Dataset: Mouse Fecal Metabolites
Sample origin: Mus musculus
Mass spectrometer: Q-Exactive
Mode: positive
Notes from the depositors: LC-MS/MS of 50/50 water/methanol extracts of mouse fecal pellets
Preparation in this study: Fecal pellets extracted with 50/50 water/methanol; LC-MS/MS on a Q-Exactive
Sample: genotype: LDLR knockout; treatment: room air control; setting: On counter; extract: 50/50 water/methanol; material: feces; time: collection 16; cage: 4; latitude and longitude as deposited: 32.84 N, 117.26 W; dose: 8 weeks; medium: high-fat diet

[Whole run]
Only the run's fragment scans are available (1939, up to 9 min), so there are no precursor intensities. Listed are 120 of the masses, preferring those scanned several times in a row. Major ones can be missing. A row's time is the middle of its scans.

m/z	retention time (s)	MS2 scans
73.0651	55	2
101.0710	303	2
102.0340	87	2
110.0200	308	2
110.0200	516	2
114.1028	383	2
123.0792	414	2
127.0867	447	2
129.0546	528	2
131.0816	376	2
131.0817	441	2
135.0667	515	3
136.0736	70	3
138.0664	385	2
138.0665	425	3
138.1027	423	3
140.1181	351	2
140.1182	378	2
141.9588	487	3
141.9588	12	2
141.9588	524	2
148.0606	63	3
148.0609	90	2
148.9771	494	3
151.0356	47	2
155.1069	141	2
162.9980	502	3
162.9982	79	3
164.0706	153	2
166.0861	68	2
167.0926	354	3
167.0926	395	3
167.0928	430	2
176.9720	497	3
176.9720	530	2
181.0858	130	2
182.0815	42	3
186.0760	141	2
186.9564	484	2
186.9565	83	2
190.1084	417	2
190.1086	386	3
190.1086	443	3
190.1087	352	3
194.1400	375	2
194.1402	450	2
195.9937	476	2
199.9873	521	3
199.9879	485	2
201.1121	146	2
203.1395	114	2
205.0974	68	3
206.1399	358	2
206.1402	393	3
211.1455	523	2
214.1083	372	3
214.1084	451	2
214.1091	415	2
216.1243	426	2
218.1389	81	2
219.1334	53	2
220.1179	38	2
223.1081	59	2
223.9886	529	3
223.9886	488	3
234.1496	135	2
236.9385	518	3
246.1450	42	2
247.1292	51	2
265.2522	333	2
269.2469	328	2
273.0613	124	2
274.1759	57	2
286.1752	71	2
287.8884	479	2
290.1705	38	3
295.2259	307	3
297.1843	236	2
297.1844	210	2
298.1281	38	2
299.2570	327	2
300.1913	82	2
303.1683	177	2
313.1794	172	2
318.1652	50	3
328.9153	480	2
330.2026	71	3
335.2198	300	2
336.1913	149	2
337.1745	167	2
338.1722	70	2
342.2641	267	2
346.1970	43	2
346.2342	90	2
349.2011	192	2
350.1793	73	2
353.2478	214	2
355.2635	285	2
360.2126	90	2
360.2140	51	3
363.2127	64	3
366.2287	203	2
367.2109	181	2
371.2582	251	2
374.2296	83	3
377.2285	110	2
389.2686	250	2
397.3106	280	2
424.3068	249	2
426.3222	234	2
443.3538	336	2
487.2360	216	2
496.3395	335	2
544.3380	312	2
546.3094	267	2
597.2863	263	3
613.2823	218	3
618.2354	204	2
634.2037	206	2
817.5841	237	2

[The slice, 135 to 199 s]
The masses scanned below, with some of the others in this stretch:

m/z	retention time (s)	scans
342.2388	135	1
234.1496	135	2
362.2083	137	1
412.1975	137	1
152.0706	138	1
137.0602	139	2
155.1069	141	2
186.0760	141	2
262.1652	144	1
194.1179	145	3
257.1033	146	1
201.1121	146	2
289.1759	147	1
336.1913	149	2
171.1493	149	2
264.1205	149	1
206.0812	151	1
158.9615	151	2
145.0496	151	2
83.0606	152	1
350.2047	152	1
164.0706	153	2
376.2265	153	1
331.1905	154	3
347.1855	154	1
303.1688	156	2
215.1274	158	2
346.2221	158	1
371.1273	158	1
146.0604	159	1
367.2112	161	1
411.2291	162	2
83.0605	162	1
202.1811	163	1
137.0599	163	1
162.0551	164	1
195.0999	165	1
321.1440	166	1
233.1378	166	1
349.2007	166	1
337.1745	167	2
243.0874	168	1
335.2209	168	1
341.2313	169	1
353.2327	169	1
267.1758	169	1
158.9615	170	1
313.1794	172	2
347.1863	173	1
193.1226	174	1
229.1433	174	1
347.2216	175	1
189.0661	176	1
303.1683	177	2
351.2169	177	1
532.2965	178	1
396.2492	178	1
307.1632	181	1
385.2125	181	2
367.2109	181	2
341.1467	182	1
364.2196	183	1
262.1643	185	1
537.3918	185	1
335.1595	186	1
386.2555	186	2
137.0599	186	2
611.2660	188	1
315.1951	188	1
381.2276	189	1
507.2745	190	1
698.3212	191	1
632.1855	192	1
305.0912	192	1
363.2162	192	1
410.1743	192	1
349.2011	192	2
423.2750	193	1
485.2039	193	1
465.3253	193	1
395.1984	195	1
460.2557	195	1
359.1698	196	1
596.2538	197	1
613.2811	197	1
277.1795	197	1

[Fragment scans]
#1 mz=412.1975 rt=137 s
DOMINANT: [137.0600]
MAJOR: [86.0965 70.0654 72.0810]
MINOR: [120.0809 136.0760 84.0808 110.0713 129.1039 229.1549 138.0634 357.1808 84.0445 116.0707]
Best ion formula, uncertain: C20H30NO8+. This scan alone may not settle the call.
Peak formulas, by exact mass:
  137.0600: C8H9O2+

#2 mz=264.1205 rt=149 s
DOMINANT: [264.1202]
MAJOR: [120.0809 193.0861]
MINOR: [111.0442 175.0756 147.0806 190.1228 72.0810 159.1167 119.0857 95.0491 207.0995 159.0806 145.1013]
The ion is C12H19NNaO4+. Likely class: Carboxylic acids and derivatives. Another ion of the same compound would help confirm this.
Peak formulas, by exact mass:
  72.0810: C4H10N+
  95.0491: C6H7O+
  111.0442: C6H7O2+
  119.0857: C9H11+
  120.0809: C8H10N+
  145.1013: C11H13+
  147.0806: C10H11O+
  159.0806: C11H11O+
  175.0756: C11H11O2+
  190.1228: C12H16NO+
  193.0861: C11H13O3+
  207.0995: C10H16NaO3+ (C2H3NO lost)
  264.1202: C12H19NNaO4+ (precursor)

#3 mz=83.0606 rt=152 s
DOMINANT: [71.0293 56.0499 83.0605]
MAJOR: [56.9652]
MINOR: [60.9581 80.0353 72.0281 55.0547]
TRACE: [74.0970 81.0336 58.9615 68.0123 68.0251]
The ion is C4H7N2+. This scan alone may not settle the call. Some main peaks are unassigned, so the spectrum may be mixed.

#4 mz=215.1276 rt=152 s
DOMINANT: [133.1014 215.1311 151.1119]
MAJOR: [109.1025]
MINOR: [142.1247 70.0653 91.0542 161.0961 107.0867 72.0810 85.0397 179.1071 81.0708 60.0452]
Mass differences fit 2 H2O to 179.1071, 3 H2O to 161.0961, CH2O2 + H2O to 151.1119. Fragments with one fitting formula: 107.0867 C8H11+, 81.0708 C6H9+, 72.0810 C4H10N+, 70.0653 C4H8N+.

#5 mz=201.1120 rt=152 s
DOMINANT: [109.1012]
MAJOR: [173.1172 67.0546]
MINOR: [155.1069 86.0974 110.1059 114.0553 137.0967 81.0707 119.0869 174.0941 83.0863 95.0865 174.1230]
Mass differences fit CO to 173.1172, CH2O2 to 155.1069. Fragments with one fitting formula: 137.0967 C9H13O+, 109.1012 C8H13+, 95.0865 C7H11+, 83.0863 C6H11+, 81.0707 C6H9+, 67.0546 C5H7+.

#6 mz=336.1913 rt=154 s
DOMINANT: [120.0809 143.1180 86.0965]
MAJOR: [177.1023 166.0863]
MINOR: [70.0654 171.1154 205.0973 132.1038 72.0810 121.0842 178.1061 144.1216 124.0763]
[M+H]+ of C17H25N3O4; a weak lead is Gly-Leu-Phe, CC(C)CC(NC(=O)CN)C(=O)NC(Cc1ccccc1)C(=O)O or something close to it. Likely class: Carboxylic acids and derivatives.
Peak formulas, by exact mass:
  70.0654: C4H8N+
  72.0810: C4H10N+
  86.0965: C5H12N+
  120.0809: C8H10N+
  124.0763: C7H10NO+
  143.1180: C7H15N2O+
  166.0863: C9H12NO2+
  177.1023: C10H13N2O+
  205.0973: C11H13N2O2+
Candidates for C17H25N3O4 [M+H]+, with the chance of each:
  Gly-Leu-Phe, CC(C)CC(NC(=O)CN)C(=O)NC(Cc1ccccc1)C(=O)O 29%
  Gly-Phe-Leu, CC(C)CC(NC(=O)C(Cc1ccccc1)NC(=O)CN)C(=O)O 5%
  Gly-Phe-Ile, CCC(C)C(NC(=O)C(Cc1ccccc1)NC(=O)CN)C(=O)O 5%
  Gly-Ile-Phe, CCC(C)C(NC(=O)CN)C(=O)NC(Cc1ccccc1)C(=O)O 5%
  other 56%

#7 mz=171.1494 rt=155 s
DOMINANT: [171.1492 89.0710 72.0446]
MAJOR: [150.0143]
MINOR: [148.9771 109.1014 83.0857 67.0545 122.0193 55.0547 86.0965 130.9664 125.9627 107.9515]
[M+H]+ of C9H18N2O; best candidate, uncertain: 3-Cyclohexyl-1,1-dimethylurea, CN(C)C(=O)NC1CCCCC1.
Peak formulas, by exact mass:
  55.0547: C4H7+
  67.0545: C5H7+
  72.0446: C3H6NO+ (C6H13N lost)
  83.0857: C6H11+ (C3H8N2O lost)
  86.0965: C5H12N+ (C4H7NO lost)
  89.0710: C3H9N2O+ (C6H10 lost)
  109.1014: C8H13+ (CH6N2O lost)
  171.1492: C9H19N2O+ (precursor)
Candidates for C9H18N2O [M+H]+, with the chance of each:
  3-Cyclohexyl-1,1-dimethylurea, CN(C)C(=O)NC1CCCCC1 61%
  other 39%

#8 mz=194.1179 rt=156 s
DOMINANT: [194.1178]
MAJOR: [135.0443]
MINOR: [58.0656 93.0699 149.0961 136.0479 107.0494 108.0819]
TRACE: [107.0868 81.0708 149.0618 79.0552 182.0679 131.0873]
Ion C11H16NO2+, likely [M+H]+ of C11H15NO2; structure open.
Peak formulas, by exact mass:
  58.0656: C3H8N+
  79.0552: C6H7+
  81.0708: C6H9+
  93.0699: C7H9+
  107.0494: C7H7O+ (C4H9NO lost)
  108.0819: C7H10N+ (C4H6O2 lost)
  135.0443: C8H7O2+ (C3H9N lost)
  149.0961: C10H13O+ (CH3NO lost)
  194.1178: C11H16NO2+ (precursor)

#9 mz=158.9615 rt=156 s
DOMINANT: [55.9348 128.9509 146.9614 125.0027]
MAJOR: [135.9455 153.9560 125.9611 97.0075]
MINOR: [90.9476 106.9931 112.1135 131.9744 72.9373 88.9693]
Reads as salt cluster ion.

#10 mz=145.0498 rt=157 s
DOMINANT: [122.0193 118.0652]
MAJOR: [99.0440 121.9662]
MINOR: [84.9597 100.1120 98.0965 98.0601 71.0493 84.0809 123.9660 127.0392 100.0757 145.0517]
Mass differences fit H2O to 127.0392, CH2O2 to 99.0440, C2H2O3 to 71.0493.

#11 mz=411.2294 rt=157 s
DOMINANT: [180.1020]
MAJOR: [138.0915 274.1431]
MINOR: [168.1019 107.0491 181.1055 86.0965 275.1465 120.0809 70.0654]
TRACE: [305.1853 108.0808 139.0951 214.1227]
Ion C24H31N2O4+, likely [M+H]+ of C24H30N2O4; structure open.
Peak formulas, by exact mass:
  70.0654: C4H8N+
  86.0965: C5H12N+
  107.0491: C7H7O+
  120.0809: C8H10N+
  138.0915: C8H12NO+
  168.1019: C9H14NO2+
  180.1020: C10H14NO2+
  274.1431: C16H20NO3+
  305.1853: C17H25N2O3+

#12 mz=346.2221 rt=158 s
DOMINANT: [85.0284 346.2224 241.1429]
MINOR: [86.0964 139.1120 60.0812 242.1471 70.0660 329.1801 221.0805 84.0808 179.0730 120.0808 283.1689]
Lipid: CAR 10:1;O2 (C17H31NO6, [M+H]+). The places of the oxygens and of any double bond are not determined.
Peak formulas, by exact mass:
  60.0812: C3H10N+
  70.0660: C4H8N+
  84.0808: C5H10N+
  85.0284: C4H5O2+
  86.0964: C5H12N+
  120.0808: C8H10N+
  139.1120: C9H15O+
  241.1429: C13H21O4+
  346.2224: C17H32NO6+ (precursor)

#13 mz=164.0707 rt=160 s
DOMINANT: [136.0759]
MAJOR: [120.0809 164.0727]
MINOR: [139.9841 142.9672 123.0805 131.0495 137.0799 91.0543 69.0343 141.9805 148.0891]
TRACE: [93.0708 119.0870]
[M+H-H2O]+ of C9H11NO3; a weak lead is Tyrosine, NC(Cc1ccc(O)cc1)C(=O)O or something close to it.
Peak formulas, by exact mass:
  69.0343: C4H5O+ (C5H5NO lost)
  91.0543: C7H7+ (C2H3NO2 lost)
  93.0708: C7H9+ (C2HNO2 lost)
  120.0809: C8H10N+ (CO2 lost)
  136.0759: C8H10NO+ (CO lost)
Candidates for C9H11NO3 [M+H-H2O]+, with the chance of each:
  Tyrosine, NC(Cc1ccc(O)cc1)C(=O)O 7%
  3-Hydroxyphenylalanine, NC(Cc1cccc(O)c1)C(=O)O 3%
  other 90%

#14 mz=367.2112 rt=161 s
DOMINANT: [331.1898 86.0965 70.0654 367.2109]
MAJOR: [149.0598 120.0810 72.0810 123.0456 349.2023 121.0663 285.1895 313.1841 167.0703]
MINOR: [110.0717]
Mass differences fit H2O to 349.2023, 2 H2O to 331.1898. Fragments with one fitting formula: 120.0810 C8H10N+, 86.0965 C5H12N+, 72.0810 C4H10N+, 70.0654 C4H8N+.

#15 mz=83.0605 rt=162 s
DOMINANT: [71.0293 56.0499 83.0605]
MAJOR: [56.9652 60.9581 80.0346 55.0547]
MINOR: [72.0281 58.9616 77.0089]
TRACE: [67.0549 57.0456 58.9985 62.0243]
The ion is C4H7N2+. This scan alone may not settle the call. Some main peaks are unassigned, so the spectrum may be mixed.

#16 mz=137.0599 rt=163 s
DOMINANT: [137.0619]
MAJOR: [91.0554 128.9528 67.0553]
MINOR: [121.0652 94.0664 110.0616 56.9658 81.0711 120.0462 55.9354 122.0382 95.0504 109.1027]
Mass differences fit C2H2O to 95.0504, CH2O2 to 91.0554. Fragments with one fitting formula: 91.0554 C7H7+, 81.0711 C6H9+, 67.0553 C5H7+.

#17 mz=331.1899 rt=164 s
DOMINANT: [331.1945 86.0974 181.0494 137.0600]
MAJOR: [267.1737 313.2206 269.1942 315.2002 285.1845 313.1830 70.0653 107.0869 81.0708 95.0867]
Mass differences fit CH2O2 to 285.1845, CH2O2 + H2O to 267.1737. Fragments with one fitting formula: 95.0867 C7H11+, 86.0974 C5H12N+, 81.0708 C6H9+, 70.0653 C4H8N+.

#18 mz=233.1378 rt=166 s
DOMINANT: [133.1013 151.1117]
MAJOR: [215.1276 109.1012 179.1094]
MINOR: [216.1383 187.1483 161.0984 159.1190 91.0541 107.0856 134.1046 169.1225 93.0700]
Ion C11H21O5+, likely [M+H]+ of C11H20O5; structure open.
Peak formulas, by exact mass:
  91.0541: C7H7+
  93.0700: C7H9+
  107.0856: C8H11+
  109.1012: C8H13+
  133.1013: C10H13+
  151.1117: C10H15O+
  169.1225: C10H17O2+ (CH2O2 + H2O lost)
  215.1276: C11H19O4+ (H2O lost)
Candidates for C11H20O5 [M+H]+, with the chance of each:
  3-hydroxyundecanedioic acid, O=C(O)CCCCCCCC(O)CC(=O)O 45%
  other 55%

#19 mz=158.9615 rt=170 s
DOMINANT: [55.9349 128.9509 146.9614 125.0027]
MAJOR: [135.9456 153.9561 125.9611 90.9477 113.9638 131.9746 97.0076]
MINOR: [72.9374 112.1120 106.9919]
Reads as salt cluster ion.

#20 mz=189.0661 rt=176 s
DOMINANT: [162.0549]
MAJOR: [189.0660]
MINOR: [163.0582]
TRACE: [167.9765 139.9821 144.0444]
Ion C10H9N2O2+, likely [M+H]+ of C10H8N2O2; structure open.
Peak formulas, by exact mass:
  162.0549: C9H8NO2+ (HCN lost)
  189.0660: C10H9N2O2+ (precursor)
Candidates for C10H8N2O2 [M+H]+, with the chance of each:
  4-oxo-1H-quinoline-2-carboxamide, NC(=O)c1cc(=O)c2ccccc2[nH]1 9%
  8-hydroxyquinoline-2-carboxamide, NC(=O)c1ccc2cccc(O)c2n1 7%
  other 84%

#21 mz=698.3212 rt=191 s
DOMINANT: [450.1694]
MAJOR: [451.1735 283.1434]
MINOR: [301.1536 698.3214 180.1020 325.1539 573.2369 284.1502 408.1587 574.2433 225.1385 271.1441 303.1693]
Ion C35H48N5O8S+, likely [M+H]+ of C35H47N5O8S; structure open. Likely class: Tetrapyrroles and derivatives.
Peak formulas, by exact mass:
  180.1020: C10H14NO2+
  303.1693: C17H23N2O3+
  408.1587: C19H26N3O5S+
  573.2369: C28H37N4O7S+
  698.3214: C35H48N5O8S+ (precursor)

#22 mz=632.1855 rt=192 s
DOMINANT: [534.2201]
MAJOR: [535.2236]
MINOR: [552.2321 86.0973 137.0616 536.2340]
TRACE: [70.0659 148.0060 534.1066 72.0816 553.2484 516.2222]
Mass differences fit SO3 to 552.2321. Fragments with one fitting formula: 86.0973 C5H12N+.

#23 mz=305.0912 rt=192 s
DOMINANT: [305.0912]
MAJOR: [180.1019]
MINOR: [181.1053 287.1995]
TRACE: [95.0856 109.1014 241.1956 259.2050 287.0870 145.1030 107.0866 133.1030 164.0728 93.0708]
Fragments with one fitting formula: 109.1014 C8H13+, 107.0866 C8H11+, 95.0856 C7H11+, 93.0708 C7H9+.

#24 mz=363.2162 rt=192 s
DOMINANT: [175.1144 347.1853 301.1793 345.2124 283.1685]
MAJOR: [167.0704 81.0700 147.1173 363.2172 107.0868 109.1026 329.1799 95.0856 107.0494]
The ion is C21H31O5+. This scan alone may not settle the call.

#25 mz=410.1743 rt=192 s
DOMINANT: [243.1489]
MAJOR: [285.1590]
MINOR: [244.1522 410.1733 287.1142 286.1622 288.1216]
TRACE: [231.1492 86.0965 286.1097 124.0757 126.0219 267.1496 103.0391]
Best ion formula, uncertain: C19H28N3O5S+.
Peak formulas, by exact mass:
  231.1492: C14H19N2O+
  243.1489: C15H19N2O+
  285.1590: C17H21N2O2+
  287.1142: C16H17NO4+•
  288.1216: C16H18NO4+
  410.1733: C19H28N3O5S+ (precursor)

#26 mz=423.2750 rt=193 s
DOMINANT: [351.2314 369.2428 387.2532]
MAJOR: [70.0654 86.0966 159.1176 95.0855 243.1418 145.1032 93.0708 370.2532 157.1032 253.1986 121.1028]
Mass differences fit 2 H2O to 387.2532, 3 H2O to 369.2428. Fragments with one fitting formula: 159.1176 C12H15+, 95.0855 C7H11+, 93.0708 C7H9+, 86.0966 C5H12N+, 70.0654 C4H8N+.

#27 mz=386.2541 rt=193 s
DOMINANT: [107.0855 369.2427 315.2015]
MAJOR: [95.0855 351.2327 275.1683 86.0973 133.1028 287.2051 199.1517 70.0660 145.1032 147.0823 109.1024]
The ion is C20H36NO6+. This scan alone may not settle the call.

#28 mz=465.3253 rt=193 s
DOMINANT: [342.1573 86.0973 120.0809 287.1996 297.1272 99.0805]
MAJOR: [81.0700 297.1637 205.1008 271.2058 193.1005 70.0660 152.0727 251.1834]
Fragments with one fitting formula: 120.0809 C8H10N+, 86.0973 C5H12N+, 81.0700 C6H9+, 70.0660 C4H8N+.

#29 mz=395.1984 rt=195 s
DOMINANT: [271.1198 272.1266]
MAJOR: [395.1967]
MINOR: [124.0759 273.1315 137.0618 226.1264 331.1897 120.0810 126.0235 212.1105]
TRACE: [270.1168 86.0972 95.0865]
Best ion formula, uncertain: C23H27N2O4+.
Peak formulas, by exact mass:
  86.0972: C5H12N+
  95.0865: C7H11+
  120.0810: C8H10N+
  124.0759: C7H10NO+
  271.1198: C16H17NO3+•
  272.1266: C16H18NO3+
  395.1967: C23H27N2O4+ (precursor)

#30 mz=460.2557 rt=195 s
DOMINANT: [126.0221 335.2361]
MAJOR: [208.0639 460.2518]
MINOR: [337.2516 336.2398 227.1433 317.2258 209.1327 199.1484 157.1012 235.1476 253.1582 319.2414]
Fragments with one fitting formula: 157.1012 C12H13+.

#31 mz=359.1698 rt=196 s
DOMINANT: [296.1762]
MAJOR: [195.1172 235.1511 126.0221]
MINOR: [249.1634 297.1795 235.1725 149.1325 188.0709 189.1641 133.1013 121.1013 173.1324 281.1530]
Best ion formula, uncertain: C21H27O3S+.
Peak formulas, by exact mass:
  121.1013: C9H13+
  133.1013: C10H13+
  149.1325: C11H17+
  173.1324: C13H17+
  189.1641: C14H21+
  195.1172: C15H15+
  235.1511: C15H23S+
  249.1634: C19H21+
  281.1530: C19H21O2+ (C2H6OS lost)
  296.1762: C20H24O2+•

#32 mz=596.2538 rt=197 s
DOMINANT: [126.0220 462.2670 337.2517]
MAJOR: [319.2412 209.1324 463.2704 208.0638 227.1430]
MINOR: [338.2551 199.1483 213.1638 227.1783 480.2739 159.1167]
[M+H]+ of C26H45NO10S2; a weak lead is 3-Sulfocholyltaurine, CC(CCC(=O)NCCS(=O)(=O)O)C1CCC2C3C(O)CC4CC(OS(=O)(=O)O)CCC4(C)C3CC(O)C12C or something close to it. Likely class: Steroids and steroid derivatives.
Peak formulas, by exact mass:
  126.0220: C2H8NO3S+
  159.1167: C12H15+
  199.1483: C15H19+
  208.0638: C7H14NO4S+
  209.1324: C16H17+
  213.1638: C16H21+
  227.1430: C16H19O+
  227.1783: C17H23+
  319.2412: C24H31+
  337.2517: C24H33O+
  462.2670: C22H40NO9+
Candidates for C26H45NO10S2 [M+H]+, with the chance of each:
  3-Sulfocholyltaurine, CC(CCC(=O)NCCS(=O)(=O)O)C1CCC2C3C(O)CC4CC(OS(=O)(=O)O)CCC4(C)C3CC(O)C12C 40%
  CC(CCC(=O)NCCS(=O)(=O)O)C1CCC2C3C(OS(=O)(=O)O)CC4CC(O)CCC4(C)C3CC(O)C12C 13%
  CC(CCC(=O)NCCS(=O)(=O)O)C1CCC2C3C(OS(=O)(=O)O)C(O)C4CC(O)CCC4(C)C3CCC12C 6%
  other 41%

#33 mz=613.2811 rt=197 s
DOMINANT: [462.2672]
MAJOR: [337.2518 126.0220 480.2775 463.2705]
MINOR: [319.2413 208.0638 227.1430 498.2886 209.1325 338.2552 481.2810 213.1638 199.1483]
Appears at about the same time as scan 32, and together they fit one molecule, C26H45NO10S2, as [M+H]+ there and [M+NH4]+ here. [M+NH4]+ of C26H45NO10S2; a weak lead is 3-Sulfocholyltaurine, CC(CCC(=O)NCCS(=O)(=O)O)C1CCC2C3C(O)CC4CC(OS(=O)(=O)O)CCC4(C)C3CC(O)C12C or something close to it. Likely class: Steroids and steroid derivatives.
Peak formulas, by exact mass:
  126.0220: C2H8NO3S+
  199.1483: C15H19+
  208.0638: C7H14NO4S+
  213.1638: C16H21+
  227.1430: C16H19O+
  462.2672: C22H40NO9+
  480.2775: C22H42NO10+
  498.2886: C23H48NO6S2+
Candidates for C26H45NO10S2 [M+NH4]+, with the chance of each:
  3-Sulfocholyltaurine, CC(CCC(=O)NCCS(=O)(=O)O)C1CCC2C3C(O)CC4CC(OS(=O)(=O)O)CCC4(C)C3CC(O)C12C 28%
  CC(CCC(=O)NCCS(=O)(=O)O)C1CCC2C3C(OS(=O)(=O)O)CC4CC(O)CCC4(C)C3CC(O)C12C 14%
  CC(CCC(=O)NCCS(=O)(=O)O)C1CCC2C3C(O)CC4CC(O)CCC4(C)C3CC(OS(=O)(=O)O)C12C (in silico) 3%
  other 55%

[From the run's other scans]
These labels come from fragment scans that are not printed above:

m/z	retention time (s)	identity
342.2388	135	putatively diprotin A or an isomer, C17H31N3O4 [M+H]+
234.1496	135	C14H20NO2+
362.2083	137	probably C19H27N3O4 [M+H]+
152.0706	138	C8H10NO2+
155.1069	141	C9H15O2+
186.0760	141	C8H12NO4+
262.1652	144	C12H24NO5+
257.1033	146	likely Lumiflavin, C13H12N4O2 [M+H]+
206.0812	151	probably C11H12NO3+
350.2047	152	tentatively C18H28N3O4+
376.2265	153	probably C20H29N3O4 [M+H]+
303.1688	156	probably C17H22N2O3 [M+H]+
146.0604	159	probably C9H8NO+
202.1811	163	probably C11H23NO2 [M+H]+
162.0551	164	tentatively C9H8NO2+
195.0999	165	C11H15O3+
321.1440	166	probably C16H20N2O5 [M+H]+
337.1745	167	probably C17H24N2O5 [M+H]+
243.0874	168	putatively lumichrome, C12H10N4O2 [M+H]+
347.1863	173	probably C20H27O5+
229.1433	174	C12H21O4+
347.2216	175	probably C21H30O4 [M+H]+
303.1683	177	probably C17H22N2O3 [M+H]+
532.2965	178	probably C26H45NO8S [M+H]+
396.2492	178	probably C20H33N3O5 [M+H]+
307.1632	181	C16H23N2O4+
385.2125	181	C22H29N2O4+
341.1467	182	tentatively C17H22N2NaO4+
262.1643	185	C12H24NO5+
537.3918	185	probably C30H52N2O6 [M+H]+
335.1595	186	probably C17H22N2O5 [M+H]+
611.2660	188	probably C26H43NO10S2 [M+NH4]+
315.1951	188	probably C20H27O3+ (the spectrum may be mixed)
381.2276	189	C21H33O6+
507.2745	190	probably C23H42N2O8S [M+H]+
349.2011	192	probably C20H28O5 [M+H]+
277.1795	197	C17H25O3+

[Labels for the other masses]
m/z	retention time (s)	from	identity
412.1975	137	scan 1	tentatively C20H30NO8+
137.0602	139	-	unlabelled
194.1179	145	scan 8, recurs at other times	probably C11H15NO2 [M+H]+ (perhaps background, or a peak's tail)
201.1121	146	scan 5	unlabelled
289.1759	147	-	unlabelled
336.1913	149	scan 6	tentatively Gly-Leu-Phe or an isomer, C17H25N3O4 [M+H]+
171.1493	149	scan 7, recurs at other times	tentatively 3-Cyclohexyl-1,1-dimethylurea, C9H18N2O [M+H]+ (perhaps background, or a peak's tail)
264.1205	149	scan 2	probably C12H19NNaO4+
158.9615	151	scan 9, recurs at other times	probably a salt cluster ion (perhaps background, or a peak's tail)
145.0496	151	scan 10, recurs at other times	unlabelled (perhaps background, or a peak's tail)
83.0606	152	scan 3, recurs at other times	probably C4H7N2+ (the spectrum may be mixed) (perhaps background, or a peak's tail)
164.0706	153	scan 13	tentatively Tyrosine or an isomer, C9H11NO3 [M+H-H2O]+
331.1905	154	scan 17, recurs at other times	unlabelled (perhaps background, or a peak's tail)
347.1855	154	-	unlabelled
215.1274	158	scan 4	unlabelled
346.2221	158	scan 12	CAR 10:1;O2, C17H31NO6 [M+H]+
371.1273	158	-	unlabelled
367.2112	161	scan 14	unlabelled
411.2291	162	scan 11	probably C24H30N2O4 [M+H]+
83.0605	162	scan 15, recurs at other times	probably C4H7N2+ (the spectrum may be mixed) (perhaps background, or a peak's tail)
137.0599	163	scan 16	unlabelled
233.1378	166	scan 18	probably C11H20O5 [M+H]+
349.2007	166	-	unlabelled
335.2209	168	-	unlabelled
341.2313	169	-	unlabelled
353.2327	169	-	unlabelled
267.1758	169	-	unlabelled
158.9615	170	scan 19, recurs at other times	probably a salt cluster ion (perhaps background, or a peak's tail)
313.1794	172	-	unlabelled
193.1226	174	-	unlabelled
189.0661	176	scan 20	probably C10H8N2O2 [M+H]+
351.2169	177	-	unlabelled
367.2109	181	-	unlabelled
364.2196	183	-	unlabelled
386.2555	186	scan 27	probably C20H36NO6+
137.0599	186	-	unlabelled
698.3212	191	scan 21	probably C35H47N5O8S [M+H]+
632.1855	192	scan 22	unlabelled
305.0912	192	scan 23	unlabelled
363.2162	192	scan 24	probably C21H31O5+
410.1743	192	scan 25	tentatively C19H28N3O5S+
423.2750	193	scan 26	unlabelled
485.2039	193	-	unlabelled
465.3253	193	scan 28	unlabelled
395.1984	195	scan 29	tentatively C23H27N2O4+
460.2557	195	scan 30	unlabelled
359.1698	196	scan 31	tentatively C21H27O3S+
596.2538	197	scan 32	tentatively 3-Sulfocholyltaurine or an isomer, C26H45NO10S2 [M+H]+
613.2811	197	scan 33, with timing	probably [M+NH4]+ of the molecule that gives 596.2538 (tentatively 3-Sulfocholyltaurine or an isomer)

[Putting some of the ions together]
- At 197 s, 2 masses probably come from one molecule, tentatively 3-Sulfocholyltaurine or an isomer (C26H45NO10S2): 596.2538 [M+H]+ and 613.2811 [M+NH4]+.